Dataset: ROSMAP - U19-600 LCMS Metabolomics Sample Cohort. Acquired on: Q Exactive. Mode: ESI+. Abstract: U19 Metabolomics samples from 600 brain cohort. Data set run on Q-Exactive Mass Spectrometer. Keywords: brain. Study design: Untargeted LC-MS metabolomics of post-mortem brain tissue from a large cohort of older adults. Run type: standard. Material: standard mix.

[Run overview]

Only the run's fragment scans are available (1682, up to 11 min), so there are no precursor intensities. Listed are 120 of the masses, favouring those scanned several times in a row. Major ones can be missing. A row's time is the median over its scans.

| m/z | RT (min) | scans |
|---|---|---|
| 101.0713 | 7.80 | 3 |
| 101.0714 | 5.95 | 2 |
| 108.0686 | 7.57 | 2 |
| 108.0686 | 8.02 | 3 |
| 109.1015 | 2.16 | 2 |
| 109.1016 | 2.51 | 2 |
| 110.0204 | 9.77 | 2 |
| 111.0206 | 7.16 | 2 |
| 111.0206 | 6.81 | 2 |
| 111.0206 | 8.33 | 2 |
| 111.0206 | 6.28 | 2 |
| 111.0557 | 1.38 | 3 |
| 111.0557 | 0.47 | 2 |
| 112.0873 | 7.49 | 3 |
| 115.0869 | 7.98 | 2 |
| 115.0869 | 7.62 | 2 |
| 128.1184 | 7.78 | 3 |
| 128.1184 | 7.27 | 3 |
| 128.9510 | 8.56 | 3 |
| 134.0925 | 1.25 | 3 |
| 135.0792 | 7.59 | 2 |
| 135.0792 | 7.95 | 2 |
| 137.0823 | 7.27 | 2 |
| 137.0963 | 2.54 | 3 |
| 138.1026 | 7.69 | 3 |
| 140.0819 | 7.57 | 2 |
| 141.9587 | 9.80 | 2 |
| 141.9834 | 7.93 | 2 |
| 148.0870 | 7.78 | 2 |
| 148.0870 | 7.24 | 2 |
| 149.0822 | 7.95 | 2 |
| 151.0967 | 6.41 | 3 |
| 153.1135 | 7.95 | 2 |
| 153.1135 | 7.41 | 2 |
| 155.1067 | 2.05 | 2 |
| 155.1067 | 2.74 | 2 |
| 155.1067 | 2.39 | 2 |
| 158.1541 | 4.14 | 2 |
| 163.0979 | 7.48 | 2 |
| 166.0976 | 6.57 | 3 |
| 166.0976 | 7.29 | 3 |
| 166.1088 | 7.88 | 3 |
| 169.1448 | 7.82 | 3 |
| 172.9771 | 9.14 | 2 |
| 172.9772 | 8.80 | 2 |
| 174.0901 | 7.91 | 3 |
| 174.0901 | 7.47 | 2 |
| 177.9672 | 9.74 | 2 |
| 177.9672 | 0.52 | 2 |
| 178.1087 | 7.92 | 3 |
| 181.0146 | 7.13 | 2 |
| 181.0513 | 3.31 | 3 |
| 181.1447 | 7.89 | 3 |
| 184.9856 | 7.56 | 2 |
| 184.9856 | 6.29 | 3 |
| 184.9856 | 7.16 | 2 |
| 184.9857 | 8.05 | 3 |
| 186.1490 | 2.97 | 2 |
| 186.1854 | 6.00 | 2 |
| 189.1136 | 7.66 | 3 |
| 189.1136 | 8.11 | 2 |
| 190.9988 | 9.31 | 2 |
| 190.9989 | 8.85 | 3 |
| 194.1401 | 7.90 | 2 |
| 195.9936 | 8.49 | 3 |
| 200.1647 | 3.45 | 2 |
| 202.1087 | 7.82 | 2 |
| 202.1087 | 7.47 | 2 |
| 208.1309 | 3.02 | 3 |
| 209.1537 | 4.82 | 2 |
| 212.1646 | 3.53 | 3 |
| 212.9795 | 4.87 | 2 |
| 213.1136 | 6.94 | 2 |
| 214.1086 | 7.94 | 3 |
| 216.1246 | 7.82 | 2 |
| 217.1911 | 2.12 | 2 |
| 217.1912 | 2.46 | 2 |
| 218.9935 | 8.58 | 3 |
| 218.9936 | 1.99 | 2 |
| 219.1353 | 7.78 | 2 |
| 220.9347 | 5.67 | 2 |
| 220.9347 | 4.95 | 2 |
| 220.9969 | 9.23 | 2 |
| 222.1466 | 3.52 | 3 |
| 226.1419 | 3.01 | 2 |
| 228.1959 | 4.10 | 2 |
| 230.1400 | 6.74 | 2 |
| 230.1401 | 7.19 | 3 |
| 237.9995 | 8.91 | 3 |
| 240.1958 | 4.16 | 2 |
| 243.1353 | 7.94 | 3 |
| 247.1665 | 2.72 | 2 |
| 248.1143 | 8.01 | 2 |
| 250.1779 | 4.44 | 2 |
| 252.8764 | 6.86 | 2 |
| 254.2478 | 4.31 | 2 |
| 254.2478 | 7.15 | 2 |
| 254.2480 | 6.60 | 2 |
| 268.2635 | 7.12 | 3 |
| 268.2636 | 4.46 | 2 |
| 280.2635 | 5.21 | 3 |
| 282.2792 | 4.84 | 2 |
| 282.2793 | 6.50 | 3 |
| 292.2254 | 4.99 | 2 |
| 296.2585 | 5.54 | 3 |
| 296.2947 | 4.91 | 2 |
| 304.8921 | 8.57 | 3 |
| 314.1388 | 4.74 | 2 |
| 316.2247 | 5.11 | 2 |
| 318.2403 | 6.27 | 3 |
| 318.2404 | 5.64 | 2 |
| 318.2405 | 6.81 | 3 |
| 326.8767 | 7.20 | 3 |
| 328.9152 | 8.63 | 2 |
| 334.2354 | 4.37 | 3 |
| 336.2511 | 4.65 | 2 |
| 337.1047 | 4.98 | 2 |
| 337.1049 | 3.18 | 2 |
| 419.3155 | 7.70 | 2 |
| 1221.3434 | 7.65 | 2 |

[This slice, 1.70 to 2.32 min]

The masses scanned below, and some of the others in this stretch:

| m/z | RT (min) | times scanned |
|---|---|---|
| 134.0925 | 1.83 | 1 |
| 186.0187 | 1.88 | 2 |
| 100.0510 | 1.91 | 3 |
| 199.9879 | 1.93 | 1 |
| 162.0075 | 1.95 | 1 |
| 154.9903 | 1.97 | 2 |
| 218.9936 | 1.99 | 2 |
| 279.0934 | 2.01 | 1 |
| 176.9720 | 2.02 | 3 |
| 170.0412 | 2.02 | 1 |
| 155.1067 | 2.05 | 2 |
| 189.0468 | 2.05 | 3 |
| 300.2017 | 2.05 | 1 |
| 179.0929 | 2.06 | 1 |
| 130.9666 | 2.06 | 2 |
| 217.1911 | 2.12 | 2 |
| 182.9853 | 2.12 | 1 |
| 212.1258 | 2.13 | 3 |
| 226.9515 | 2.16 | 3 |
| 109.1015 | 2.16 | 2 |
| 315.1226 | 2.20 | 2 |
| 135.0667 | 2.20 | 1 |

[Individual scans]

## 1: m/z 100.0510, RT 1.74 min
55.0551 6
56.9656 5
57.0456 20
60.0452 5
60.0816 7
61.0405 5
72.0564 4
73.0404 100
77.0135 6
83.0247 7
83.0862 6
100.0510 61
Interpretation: Likely formula C3H5N3O ([M+H]+, ion C3H6N3O+). Estimated probability 0.96.
Assigned peaks:
  100.0510 C3H6N3O+ (precursor)
  83.0247 C3H3N2O+ (NH3 lost)
  73.0404 C2H5N2O+ (HCN lost)
  60.0452 C2H6NO+ (CN2 lost)
  57.0456 C2H5N2+ (HNCO lost)
Possible structures for C3H5N3O [M+H]+ (probability):
  15% cyanomethylurea, N#CCNC(N)=O
  7% 5-amino-1H-imidazol-4-ol, Nc1[nH]cnc1O
  6% N=C1OC(=N)C1N (in silico)
  5% 4-amino-1,3-dihydroimidazol-2-one, Nc1c[nH]c(=O)[nH]1
  5% 2,5-dihydro-1H-1,3,5-triazin-6-one, O=C1NC=NCN1
  62% none of these

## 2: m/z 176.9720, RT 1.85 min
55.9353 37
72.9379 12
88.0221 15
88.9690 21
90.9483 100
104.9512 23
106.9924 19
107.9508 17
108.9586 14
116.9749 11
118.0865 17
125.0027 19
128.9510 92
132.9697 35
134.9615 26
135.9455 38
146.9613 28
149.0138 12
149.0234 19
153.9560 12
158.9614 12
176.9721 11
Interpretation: Likely inorganic or metal-containing ion. Estimated probability 0.80.

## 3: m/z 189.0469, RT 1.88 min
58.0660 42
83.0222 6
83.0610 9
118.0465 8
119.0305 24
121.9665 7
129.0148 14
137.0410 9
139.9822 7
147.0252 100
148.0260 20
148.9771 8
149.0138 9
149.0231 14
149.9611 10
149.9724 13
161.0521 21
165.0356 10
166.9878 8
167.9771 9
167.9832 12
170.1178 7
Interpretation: Precursor loses CO to 161.0521.

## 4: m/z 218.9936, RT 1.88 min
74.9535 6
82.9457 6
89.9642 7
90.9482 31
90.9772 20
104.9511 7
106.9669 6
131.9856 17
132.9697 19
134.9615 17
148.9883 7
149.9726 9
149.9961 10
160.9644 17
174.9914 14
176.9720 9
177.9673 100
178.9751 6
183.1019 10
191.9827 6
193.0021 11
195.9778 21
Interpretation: Likely inorganic or metal-containing ion. Estimated probability 0.80.

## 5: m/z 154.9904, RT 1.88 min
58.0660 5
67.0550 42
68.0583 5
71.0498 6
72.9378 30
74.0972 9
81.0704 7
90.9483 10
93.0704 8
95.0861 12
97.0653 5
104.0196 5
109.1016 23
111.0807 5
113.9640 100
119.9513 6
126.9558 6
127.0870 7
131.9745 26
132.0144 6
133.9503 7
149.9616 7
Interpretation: Probably not a sample metabolite as such: iron adduct ion, FeC4H7N2O+. Estimated probability 0.94.

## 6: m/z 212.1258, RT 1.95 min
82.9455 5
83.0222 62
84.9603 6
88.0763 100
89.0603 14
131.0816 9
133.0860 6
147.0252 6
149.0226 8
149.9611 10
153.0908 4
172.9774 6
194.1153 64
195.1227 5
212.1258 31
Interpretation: Likely formula C9H19NO3 ([M+Na]+, ion C9H19NNaO3+). Estimated probability 0.92. Class: Carboxylic acids and derivatives. Another ion of the same compound would help confirm this.
Assigned peaks:
  212.1258 C9H19NNaO3+ (precursor)
  194.1153 C9H17NNaO2+ (H2O lost)
  153.0908 C9H13O2+
  133.0860 C6H13O3+ (C3H6NNa lost)
  89.0603 C4H9O2+
  88.0763 C4H10NO+

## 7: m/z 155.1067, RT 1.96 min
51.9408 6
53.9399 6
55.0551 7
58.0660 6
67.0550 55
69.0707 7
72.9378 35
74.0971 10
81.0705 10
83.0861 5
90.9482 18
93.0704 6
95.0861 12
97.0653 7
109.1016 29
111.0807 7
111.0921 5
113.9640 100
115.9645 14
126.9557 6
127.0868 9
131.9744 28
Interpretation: The ion is C9H15O2+. This scan alone may not settle the call. Some main peaks are unassigned, so the spectrum may be mixed.

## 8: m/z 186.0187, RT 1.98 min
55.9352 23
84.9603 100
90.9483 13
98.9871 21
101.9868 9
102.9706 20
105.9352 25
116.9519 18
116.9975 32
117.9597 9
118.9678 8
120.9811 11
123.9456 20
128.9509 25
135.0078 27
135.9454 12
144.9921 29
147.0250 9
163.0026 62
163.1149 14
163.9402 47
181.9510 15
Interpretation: Likely inorganic or metal-containing ion. Estimated probability 0.80.

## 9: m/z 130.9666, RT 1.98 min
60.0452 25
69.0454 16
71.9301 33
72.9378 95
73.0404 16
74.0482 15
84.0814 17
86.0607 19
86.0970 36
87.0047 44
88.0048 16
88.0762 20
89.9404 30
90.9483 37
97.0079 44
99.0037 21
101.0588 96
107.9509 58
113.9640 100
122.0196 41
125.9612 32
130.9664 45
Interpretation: Probably not a sample metabolite as such: iron adduct ion, FeC2H5NO2+. Estimated probability 0.97.

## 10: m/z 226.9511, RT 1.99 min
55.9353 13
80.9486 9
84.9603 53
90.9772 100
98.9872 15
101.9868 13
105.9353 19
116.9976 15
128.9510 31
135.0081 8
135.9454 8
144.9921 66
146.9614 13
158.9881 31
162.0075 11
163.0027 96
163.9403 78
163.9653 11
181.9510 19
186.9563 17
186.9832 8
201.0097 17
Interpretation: Likely salt cluster ion. Estimated probability 0.80.

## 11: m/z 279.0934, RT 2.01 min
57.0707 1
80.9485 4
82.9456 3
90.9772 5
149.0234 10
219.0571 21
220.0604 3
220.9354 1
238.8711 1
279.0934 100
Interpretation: Best ion formula, uncertain: C18H16OP+.

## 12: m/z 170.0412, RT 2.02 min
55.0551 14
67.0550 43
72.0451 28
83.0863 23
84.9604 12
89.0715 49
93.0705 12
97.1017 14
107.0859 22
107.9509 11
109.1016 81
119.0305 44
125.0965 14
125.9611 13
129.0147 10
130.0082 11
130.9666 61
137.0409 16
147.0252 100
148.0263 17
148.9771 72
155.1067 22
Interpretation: By mass alone: 93.0705 C7H9+.

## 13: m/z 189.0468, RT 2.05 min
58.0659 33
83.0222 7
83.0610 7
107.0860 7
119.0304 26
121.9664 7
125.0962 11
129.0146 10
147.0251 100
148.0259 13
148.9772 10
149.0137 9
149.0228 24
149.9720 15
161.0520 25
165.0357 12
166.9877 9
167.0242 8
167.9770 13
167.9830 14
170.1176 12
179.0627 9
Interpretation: Precursor loses CO to 161.0520.

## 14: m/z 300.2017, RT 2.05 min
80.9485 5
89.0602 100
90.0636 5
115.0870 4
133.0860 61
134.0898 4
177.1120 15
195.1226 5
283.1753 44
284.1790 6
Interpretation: Best structure, with high confidence: Hexaethylene glycol, OCCOCCOCCOCCOCCOCCO (C12H26O7, [M+NH4]+). Estimated probability 0.93.
Assigned peaks:
  283.1753 C12H27O7+ (NH3 lost)
  195.1226 C8H19O5+ (piece *OCCOCCOCCOCCO)
  133.0860 C6H13O3+ (piece *CCOCCOCCO)
  89.0602 C4H9O2+ (piece *CCOCCO)
Possible structures for C12H26O7 [M+NH4]+ (probability):
  93% Hexaethylene glycol, OCCOCCOCCOCCOCCOCCO
  7% none of these

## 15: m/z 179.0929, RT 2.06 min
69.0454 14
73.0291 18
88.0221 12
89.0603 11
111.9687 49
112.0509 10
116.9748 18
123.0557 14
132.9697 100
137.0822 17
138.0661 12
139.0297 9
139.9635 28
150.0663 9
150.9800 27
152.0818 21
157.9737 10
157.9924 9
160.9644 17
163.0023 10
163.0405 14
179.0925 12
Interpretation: Precursor loses HCN to 152.0818, C2H2O to 137.0822. By mass alone: 152.0818 C7H10N3O+, 150.0663 C7H8N3O+, 137.0822 C6H9N4+, 123.0557 C6H7N2O+, 112.0509 C4H6N3O+, 89.0603 C4H9O2+.

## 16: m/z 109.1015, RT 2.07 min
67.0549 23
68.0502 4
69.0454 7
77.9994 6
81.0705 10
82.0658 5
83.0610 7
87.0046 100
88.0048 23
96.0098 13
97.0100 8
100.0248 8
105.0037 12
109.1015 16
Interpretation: The ion is C8H13+. May be an in-source fragment. Some main peaks are unassigned, so the spectrum may be mixed.

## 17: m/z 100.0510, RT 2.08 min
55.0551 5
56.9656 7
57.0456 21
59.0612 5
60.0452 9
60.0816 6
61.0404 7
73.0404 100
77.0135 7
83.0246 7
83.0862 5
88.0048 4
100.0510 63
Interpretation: Likely formula C3H5N3O ([M+H]+, ion C3H6N3O+). Estimated probability 0.95.
Assigned peaks:
  100.0510 C3H6N3O+ (precursor)
  83.0246 C3H3N2O+ (NH3 lost)
  73.0404 C2H5N2O+ (HCN lost)
  60.0452 C2H6NO+ (CN2 lost)
  57.0456 C2H5N2+ (HNCO lost)
Possible structures for C3H5N3O [M+H]+ (probability):
  15% cyanomethylurea, N#CCNC(N)=O
  7% 5-amino-1H-imidazol-4-ol, Nc1[nH]cnc1O
  6% N=C1OC(=N)C1N (in silico)
  5% 4-amino-1,3-dihydroimidazol-2-one, Nc1c[nH]c(=O)[nH]1
  5% 2,5-dihydro-1H-1,3,5-triazin-6-one, O=C1NC=NCN1
  62% none of these

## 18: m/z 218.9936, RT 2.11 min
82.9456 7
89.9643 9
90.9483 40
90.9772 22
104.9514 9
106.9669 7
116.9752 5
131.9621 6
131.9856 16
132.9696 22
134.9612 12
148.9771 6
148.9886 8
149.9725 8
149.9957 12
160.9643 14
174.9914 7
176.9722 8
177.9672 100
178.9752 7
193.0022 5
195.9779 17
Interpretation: Likely inorganic or metal-containing ion. Estimated probability 0.80.

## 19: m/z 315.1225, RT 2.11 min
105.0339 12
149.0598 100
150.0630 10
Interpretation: Best ion formula, uncertain: C18H19O5+. Another ion of the same compound would help confirm this. Estimated probability 0.77.
Assigned peaks:
  149.0598 C9H9O2+
  105.0339 C7H5O+

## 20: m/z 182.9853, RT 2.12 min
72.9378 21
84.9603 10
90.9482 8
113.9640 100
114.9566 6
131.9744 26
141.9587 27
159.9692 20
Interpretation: Likely inorganic or metal-containing ion. Estimated probability 0.80.

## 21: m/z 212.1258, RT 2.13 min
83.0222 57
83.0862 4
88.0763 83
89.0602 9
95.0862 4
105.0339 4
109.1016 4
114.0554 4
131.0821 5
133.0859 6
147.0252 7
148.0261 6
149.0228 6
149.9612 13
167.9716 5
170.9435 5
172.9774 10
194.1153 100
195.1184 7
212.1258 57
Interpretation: Likely formula C9H19NO3 ([M+Na]+, ion C9H19NNaO3+). Another ion of the same compound would help confirm this. Estimated probability 0.88.
Assigned peaks:
  212.1258 C9H19NNaO3+ (precursor)
  194.1153 C9H17NNaO2+ (H2O lost)
  133.0859 C6H13O3+ (C3H6NNa lost)
  114.0554 C5H8NO2+
  109.1016 C8H13+
  95.0862 C7H11+
  89.0602 C4H9O2+
  88.0763 C4H10NO+
  83.0862 C6H11+

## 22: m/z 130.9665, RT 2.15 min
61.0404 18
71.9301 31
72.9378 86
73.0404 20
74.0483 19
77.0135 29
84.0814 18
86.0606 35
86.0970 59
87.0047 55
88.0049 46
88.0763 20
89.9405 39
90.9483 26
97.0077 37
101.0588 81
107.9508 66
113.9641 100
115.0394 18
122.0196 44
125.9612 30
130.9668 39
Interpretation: Probably not a sample metabolite as such: iron adduct ion, FeC2H5NO2+. Estimated probability 0.97.

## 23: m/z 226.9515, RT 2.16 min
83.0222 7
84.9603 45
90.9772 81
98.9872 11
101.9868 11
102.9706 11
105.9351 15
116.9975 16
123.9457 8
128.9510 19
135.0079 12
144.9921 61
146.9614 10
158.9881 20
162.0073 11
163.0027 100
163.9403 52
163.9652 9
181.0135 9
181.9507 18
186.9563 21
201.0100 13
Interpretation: Likely salt cluster ion. Estimated probability 0.80.

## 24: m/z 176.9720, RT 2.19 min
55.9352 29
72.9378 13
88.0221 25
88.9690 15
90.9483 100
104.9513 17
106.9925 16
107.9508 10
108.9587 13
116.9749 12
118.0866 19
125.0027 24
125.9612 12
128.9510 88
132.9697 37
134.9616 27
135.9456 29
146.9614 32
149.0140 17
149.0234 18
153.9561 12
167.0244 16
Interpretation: Likely inorganic or metal-containing ion. Estimated probability 0.80.

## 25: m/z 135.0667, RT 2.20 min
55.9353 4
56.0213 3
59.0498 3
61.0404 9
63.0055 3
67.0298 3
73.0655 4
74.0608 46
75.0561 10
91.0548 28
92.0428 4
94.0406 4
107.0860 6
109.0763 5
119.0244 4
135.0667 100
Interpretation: Best ion formula, uncertain: C6H7N4+.

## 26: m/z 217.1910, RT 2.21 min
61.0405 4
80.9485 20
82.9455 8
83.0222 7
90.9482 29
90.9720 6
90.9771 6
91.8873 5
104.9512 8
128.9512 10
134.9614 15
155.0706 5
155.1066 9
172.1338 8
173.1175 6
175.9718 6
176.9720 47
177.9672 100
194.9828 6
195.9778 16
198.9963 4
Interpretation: Best ion formula, uncertain: C11H25N2O2+. Another ion of the same compound would help confirm this. Some main peaks are unassigned, so the spectrum may be mixed.

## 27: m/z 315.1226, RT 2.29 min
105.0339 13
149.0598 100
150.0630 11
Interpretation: Best ion formula, uncertain: C18H19O5+. Another ion of the same compound would help confirm this. Estimated probability 0.71.
Assigned peaks:
  149.0598 C9H9O2+
  105.0339 C7H5O+

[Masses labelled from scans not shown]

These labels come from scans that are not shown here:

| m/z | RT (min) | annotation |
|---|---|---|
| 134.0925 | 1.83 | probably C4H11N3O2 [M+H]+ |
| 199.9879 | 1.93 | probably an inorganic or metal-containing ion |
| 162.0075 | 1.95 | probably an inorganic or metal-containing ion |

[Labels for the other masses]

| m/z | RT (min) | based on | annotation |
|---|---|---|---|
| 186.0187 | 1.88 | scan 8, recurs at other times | probably an inorganic or metal-containing ion (perhaps background, or a peak's tail) |
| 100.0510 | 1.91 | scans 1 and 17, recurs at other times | probably C3H5N3O [M+H]+ (perhaps background, or a peak's tail) |
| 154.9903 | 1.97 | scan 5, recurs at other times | probably an iron adduct ion (perhaps background, or a peak's tail) |
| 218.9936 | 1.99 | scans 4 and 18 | probably an inorganic or metal-containing ion |
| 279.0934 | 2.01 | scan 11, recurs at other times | tentatively C18H16OP+ (perhaps background, or a peak's tail) |
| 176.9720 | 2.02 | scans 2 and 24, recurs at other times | probably an inorganic or metal-containing ion (perhaps background, or a peak's tail) |
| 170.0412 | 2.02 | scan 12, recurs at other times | unlabelled (perhaps background, or a peak's tail) |
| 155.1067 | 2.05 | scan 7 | probably C9H15O2+ (the spectrum may be mixed) |
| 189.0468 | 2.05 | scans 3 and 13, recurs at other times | unlabelled (perhaps background, or a peak's tail) |
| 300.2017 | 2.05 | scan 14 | Hexaethylene glycol, C12H26O7 [M+NH4]+, usually a lab contaminant |
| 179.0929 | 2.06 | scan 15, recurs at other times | unlabelled (perhaps background, or a peak's tail) |
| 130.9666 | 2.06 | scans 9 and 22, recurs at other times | probably an iron adduct ion (perhaps background, or a peak's tail) |
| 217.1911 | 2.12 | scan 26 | tentatively C11H25N2O2+ (the spectrum may be mixed) |
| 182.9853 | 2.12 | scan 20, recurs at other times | probably an inorganic or metal-containing ion (perhaps background, or a peak's tail) |
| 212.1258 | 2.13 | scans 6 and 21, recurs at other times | probably C9H19NO3 [M+Na]+ (perhaps background, or a peak's tail) |
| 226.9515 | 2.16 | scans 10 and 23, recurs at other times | probably a salt cluster ion (perhaps background, or a peak's tail) |
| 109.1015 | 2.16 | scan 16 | probably C8H13+ (the spectrum may be mixed) |
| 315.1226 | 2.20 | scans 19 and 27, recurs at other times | tentatively C18H19O5+ (perhaps background, or a peak's tail) |
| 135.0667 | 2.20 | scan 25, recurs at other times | tentatively C6H7N4+ (perhaps background, or a peak's tail) |